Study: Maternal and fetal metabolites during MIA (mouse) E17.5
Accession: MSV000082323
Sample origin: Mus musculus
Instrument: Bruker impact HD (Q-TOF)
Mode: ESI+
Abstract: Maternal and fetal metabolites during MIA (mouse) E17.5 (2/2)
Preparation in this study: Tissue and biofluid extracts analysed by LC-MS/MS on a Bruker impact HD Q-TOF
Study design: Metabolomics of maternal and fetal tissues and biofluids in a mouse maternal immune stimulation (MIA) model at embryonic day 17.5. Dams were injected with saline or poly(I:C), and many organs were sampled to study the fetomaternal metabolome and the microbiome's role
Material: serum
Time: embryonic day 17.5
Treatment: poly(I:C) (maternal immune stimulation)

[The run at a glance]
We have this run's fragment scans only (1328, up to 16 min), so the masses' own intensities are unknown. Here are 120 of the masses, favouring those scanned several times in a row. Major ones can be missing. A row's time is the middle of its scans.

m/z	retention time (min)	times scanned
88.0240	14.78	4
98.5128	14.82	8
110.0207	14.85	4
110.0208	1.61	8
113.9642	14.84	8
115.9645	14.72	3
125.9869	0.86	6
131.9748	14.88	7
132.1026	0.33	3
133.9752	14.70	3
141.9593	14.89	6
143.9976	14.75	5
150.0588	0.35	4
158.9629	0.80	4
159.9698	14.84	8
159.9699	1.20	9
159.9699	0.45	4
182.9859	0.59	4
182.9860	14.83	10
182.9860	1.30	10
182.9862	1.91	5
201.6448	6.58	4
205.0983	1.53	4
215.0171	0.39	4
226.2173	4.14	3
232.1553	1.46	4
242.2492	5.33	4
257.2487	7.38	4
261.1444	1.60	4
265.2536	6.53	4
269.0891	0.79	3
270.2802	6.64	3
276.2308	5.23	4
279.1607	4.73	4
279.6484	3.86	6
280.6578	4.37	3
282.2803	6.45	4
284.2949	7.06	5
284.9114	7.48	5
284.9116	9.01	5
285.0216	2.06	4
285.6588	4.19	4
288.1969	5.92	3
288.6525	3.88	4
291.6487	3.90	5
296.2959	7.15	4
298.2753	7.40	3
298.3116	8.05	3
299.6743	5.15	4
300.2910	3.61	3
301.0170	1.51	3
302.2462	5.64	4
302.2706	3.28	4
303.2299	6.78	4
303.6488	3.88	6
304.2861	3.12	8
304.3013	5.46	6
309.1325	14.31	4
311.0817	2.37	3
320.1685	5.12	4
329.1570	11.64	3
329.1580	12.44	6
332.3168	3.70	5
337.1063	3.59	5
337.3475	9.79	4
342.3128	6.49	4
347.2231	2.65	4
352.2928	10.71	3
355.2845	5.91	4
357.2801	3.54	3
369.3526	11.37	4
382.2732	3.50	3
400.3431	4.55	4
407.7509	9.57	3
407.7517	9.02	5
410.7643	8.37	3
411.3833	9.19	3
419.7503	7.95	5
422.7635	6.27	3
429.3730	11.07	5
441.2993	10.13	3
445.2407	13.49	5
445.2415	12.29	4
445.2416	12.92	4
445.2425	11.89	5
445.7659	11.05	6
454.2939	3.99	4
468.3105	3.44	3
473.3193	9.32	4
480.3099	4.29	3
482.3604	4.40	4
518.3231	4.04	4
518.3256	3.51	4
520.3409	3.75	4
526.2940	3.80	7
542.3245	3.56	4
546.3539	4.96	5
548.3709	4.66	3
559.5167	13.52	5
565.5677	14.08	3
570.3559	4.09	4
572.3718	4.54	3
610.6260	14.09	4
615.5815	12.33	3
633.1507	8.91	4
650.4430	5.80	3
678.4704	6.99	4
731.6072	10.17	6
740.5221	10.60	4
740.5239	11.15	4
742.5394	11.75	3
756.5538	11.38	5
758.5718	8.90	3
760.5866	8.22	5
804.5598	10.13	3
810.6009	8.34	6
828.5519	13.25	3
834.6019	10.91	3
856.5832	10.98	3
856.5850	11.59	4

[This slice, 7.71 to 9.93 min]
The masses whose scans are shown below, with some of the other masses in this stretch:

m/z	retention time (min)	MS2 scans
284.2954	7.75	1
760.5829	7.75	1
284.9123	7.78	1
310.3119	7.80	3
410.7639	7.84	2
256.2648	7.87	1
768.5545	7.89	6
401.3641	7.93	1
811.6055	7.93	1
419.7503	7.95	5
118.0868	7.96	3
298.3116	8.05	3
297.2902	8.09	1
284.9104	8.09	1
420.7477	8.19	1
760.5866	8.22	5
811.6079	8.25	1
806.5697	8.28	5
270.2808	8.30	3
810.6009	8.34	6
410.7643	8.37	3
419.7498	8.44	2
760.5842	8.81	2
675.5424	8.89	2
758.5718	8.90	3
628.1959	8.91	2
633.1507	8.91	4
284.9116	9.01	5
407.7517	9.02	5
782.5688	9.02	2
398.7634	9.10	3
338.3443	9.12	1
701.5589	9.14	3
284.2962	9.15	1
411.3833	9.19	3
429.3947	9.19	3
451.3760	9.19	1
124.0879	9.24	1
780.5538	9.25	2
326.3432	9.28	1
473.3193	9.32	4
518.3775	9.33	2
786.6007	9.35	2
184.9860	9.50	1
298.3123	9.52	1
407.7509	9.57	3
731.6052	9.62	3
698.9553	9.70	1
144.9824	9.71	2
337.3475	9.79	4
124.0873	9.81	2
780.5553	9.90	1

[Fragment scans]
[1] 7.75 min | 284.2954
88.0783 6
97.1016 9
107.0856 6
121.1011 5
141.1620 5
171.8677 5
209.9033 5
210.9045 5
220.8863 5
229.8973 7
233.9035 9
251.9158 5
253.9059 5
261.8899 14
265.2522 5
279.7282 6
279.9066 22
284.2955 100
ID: Ion formula probably C18H38NO+.

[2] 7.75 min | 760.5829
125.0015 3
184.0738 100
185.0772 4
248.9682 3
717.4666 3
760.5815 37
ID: Lipid: PC 34:1 (C42H82NO8P, [M+H]+).
Fragment ions:
  760.5815 = C42H83NO8P+ (precursor)
  184.0738 = C5H15NO4P+

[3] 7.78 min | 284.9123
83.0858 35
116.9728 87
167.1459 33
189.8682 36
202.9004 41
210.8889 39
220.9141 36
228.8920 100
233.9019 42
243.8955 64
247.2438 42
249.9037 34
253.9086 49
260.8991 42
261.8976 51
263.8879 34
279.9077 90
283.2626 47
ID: No formula scored well. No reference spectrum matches.

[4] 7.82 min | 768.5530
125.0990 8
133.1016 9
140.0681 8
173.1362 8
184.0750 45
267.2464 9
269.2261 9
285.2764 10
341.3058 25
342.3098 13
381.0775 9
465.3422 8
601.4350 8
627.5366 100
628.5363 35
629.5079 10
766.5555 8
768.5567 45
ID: Composition C43H79NO8P+; not identified further. Confidence 1.00. Class: Glycerophospholipids.
Fragment ions:
  768.5567 = C43H79NO8P+ (precursor)
  629.5079 = C40H70O3P+
  627.5366 = C41H71O4+
  341.3058 = C21H41O3+
  269.2261 = C20H29+
  133.1016 = C10H13+

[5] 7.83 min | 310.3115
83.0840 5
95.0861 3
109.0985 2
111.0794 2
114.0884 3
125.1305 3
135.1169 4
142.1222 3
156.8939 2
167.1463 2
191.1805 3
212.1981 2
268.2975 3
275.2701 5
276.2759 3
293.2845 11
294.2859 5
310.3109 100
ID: Likely the lipid FA 20:1 amide (C20H39NO, [M+H]+).

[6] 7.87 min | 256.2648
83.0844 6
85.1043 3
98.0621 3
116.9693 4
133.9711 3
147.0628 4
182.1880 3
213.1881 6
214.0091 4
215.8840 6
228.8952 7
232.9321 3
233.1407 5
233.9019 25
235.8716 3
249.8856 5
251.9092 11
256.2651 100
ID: Ion formula probably C16H34NO+. A better scan would help confirm this.

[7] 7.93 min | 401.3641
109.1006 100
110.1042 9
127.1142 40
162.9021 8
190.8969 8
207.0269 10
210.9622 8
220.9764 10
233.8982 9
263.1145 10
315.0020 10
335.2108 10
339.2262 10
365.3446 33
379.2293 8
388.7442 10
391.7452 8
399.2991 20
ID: Ion formula probably C24H49O4+. Confidence 0.57.
Fragment ions:
  365.3446 = C24H45O2+ (2 H2O lost)
  109.1006 = C8H13+

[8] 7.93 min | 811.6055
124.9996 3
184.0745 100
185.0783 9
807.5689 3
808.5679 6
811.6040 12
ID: Likely the lipid PC 38:4 (C46H84NO8P, [M+H]+). What was isolated is the M+1 isotope of that ion. Confidence 0.86.

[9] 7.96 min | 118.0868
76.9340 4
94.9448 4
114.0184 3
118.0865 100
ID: Ion formula probably C5H12NO2+.

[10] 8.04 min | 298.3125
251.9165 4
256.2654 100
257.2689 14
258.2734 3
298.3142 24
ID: Likely formula C19H39NO ([M+H]+, ion C19H40NO+). A better scan would help confirm this. Confidence 0.82.
Fragment ions:
  298.3142 = C19H40NO+ (precursor)
  256.2654 = C16H34NO+ (C3H6 lost)
Possible structures for C19H39NO [M+H]+ (probability):
  Hexadecanoic acid propylamide, CCCCCCCCCCCCCCCC(=O)NCCC (12%)
  Palmitoylisopropylamide, CCCCCCCCCCCCCCCC(=O)NC(C)C (7%)
  other (81%)

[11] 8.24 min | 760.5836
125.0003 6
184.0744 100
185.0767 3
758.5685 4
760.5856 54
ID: phosphatidylcholine; PC 34:1; C42H82NO8P; [M+H]+.
Fragment ions:
  760.5856 = C42H83NO8P+ (precursor)
  184.0744 = C5H15NO4P+
  125.0003 = C2H6O4P+

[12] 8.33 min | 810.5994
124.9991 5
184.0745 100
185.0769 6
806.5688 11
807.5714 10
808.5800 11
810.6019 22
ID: Fragments are those of a phosphatidylcholine. Mass fits PC 38:4, C46H84NO8P, as [M+H]+.
Fragment ions:
  810.6019 = C46H85NO8P+ (precursor)
  184.0745 = C5H15NO4P+
  124.9991 = C2H6O4P+

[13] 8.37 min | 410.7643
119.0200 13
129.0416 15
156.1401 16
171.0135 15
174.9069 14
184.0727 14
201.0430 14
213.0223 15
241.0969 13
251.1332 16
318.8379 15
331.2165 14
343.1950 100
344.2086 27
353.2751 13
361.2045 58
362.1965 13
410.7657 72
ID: No formula scored well. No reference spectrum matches.

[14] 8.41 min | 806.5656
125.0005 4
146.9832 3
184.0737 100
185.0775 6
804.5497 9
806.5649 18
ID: Likely formula C46H80NO8P ([M+H]+, ion C46H81NO8P+). Confidence 0.94. Class: Glycerophospholipids.
Fragment ions:
  806.5649 = C46H81NO8P+ (precursor)
  184.0737 = C5H15NO4P+

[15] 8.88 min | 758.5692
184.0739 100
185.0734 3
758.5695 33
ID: phosphatidylcholine; PC 34:2; C42H80NO8P; [M+H]+.
Fragment ions:
  758.5695 = C42H81NO8P+ (precursor)
  184.0739 = C5H15NO4P+

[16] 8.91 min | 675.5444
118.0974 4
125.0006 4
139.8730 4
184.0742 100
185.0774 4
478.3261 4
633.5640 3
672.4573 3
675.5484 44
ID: Fragments are those of a sphingomyelin. Mass fits SM 32:1;O2, C37H75N2O6P, as [M+H]+.
Fragment ions:
  675.5484 = C37H76N2O6P+ (precursor)
  184.0742 = C5H15NO4P+
  125.0006 = C2H6O4P+

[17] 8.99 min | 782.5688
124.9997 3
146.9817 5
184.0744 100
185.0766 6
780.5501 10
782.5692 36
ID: Ion formula probably C44H81NO8P+. Confidence 0.70. Class: Glycerophospholipids.
Fragment ions:
  782.5692 = C44H81NO8P+ (precursor)
  184.0744 = C5H15NO4P+

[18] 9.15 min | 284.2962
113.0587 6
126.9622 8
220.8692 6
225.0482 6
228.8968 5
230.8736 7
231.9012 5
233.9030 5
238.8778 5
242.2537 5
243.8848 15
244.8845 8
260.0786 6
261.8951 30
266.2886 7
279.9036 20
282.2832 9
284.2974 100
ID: Ion formula probably C18H38NO+. A better scan would help confirm this.

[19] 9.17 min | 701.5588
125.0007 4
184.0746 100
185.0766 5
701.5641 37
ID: Fragments are those of a sphingomyelin. Mass fits SM 34:2;O2, C39H77N2O6P, as [M+H]+.
Fragment ions:
  701.5641 = C39H78N2O6P+ (precursor)
  184.0746 = C5H15NO4P+

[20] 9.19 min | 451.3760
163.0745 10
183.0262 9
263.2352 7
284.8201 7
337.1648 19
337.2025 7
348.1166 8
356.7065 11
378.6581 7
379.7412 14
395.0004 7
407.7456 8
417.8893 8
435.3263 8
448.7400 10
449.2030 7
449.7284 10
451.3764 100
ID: Ion formula probably C26H52NaO4+. This ion alone may not settle the call.

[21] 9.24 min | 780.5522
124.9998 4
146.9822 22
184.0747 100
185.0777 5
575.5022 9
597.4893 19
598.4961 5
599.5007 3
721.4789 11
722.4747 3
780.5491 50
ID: Ion formula probably C42H80NNaO8P+. Confidence 0.62. Class: Glycerophospholipids.
Fragment ions:
  780.5491 = C42H80NNaO8P+ (precursor)
  721.4789 = C39H71NaO8P+ (C3H9N lost)
  146.9822 = C2H5NaO4P+

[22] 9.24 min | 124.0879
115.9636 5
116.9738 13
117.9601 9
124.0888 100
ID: Ion formula probably C6H10N3+. A better scan would help confirm this.

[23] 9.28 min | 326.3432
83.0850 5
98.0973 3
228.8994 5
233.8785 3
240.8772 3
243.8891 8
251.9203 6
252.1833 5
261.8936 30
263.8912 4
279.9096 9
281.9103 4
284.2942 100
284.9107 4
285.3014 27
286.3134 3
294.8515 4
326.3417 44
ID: Ion formula probably C21H44NO+. Confidence 0.57.
Fragment ions:
  326.3417 = C21H44NO+ (precursor)
  284.2942 = C18H38NO+ (C3H6 lost)
  83.0850 = C6H11+

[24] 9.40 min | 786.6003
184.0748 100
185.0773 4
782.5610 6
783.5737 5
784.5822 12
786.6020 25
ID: Lipid: PC 36:2 (C44H84NO8P, [M+H]+).
Fragment ions:
  786.6020 = C44H85NO8P+ (precursor)
  184.0748 = C5H15NO4P+

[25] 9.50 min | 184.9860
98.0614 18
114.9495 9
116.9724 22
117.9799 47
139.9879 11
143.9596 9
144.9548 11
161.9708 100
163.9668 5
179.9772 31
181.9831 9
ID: Reads as inorganic or metal-containing ion. Confidence 0.80.

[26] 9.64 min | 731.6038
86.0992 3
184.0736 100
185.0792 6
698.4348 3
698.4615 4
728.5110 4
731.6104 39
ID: Lipid: SM 36:1;O2 (C41H83N2O6P, [M+H]+).
Fragment ions:
  731.6104 = C41H84N2O6P+ (precursor)
  184.0736 = C5H15NO4P+

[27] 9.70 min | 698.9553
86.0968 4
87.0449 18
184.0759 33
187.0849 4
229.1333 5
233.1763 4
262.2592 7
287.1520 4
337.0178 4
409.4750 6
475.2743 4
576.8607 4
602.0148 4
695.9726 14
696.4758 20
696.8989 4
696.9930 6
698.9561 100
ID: No formula scored well. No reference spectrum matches.

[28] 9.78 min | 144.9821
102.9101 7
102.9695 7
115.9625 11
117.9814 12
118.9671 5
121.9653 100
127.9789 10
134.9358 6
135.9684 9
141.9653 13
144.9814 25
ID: Reads as inorganic or metal-containing ion. A better scan would help confirm this. Confidence 0.63.

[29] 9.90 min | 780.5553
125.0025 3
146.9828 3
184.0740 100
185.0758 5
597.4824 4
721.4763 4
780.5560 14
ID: Likely formula C44H78NO8P ([M+H]+, ion C44H79NO8P+). Confidence 0.98.
Fragment ions:
  780.5560 = C44H79NO8P+ (precursor)
  184.0740 = C5H15NO4P+

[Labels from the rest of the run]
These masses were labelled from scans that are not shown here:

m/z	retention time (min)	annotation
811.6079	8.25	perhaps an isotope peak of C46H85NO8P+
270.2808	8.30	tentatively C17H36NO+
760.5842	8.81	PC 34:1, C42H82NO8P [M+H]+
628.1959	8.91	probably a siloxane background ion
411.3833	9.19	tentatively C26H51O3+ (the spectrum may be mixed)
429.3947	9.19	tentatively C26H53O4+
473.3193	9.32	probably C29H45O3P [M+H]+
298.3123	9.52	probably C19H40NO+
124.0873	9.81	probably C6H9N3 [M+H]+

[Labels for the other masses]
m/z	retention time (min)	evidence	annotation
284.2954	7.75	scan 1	tentatively C18H38NO+
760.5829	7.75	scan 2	PC 34:1, C42H82NO8P [M+H]+
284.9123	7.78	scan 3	unassigned
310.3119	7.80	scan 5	likely FA 20:1 amide, C20H39NO [M+H]+
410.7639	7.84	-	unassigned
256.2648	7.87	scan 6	tentatively C16H34NO+
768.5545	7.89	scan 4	C43H79NO8P+
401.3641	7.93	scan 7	tentatively C24H49O4+
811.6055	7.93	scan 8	perhaps an isotope peak of C46H85NO8P+
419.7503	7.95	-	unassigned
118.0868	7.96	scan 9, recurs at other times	tentatively C5H12NO2+ (perhaps background, or a peak's tail)
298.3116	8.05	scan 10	probably C19H39NO [M+H]+
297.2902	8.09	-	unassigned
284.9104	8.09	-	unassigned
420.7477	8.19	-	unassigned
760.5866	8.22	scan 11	PC 34:1, C42H82NO8P [M+H]+
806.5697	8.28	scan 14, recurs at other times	probably C46H80NO8P [M+H]+ (perhaps background, or a peak's tail)
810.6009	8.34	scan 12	PC 38:4, C46H84NO8P [M+H]+
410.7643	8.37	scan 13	unassigned
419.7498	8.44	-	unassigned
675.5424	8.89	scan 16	SM 32:1;O2, C37H75N2O6P [M+H]+
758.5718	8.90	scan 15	PC 34:2, C42H80NO8P [M+H]+
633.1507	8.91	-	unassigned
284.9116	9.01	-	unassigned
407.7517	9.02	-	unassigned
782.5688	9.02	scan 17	tentatively C44H81NO8P+
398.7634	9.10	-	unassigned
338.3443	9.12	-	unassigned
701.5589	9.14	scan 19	SM 34:2;O2, C39H77N2O6P [M+H]+
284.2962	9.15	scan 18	tentatively C18H38NO+
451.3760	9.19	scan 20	tentatively C26H52NaO4+
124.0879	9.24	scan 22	tentatively C6H10N3+
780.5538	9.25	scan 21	tentatively C42H80NNaO8P+
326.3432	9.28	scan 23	tentatively C21H44NO+
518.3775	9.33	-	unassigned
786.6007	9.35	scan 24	PC 36:2, C44H84NO8P [M+H]+
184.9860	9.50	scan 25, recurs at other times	probably an inorganic or metal-containing ion (perhaps background, or a peak's tail)
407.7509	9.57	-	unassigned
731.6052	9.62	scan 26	SM 36:1;O2, C41H83N2O6P [M+H]+
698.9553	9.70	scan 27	unassigned
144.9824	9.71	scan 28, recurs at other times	probably an inorganic or metal-containing ion (perhaps background, or a peak's tail)
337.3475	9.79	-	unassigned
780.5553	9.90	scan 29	probably C44H78NO8P [M+H]+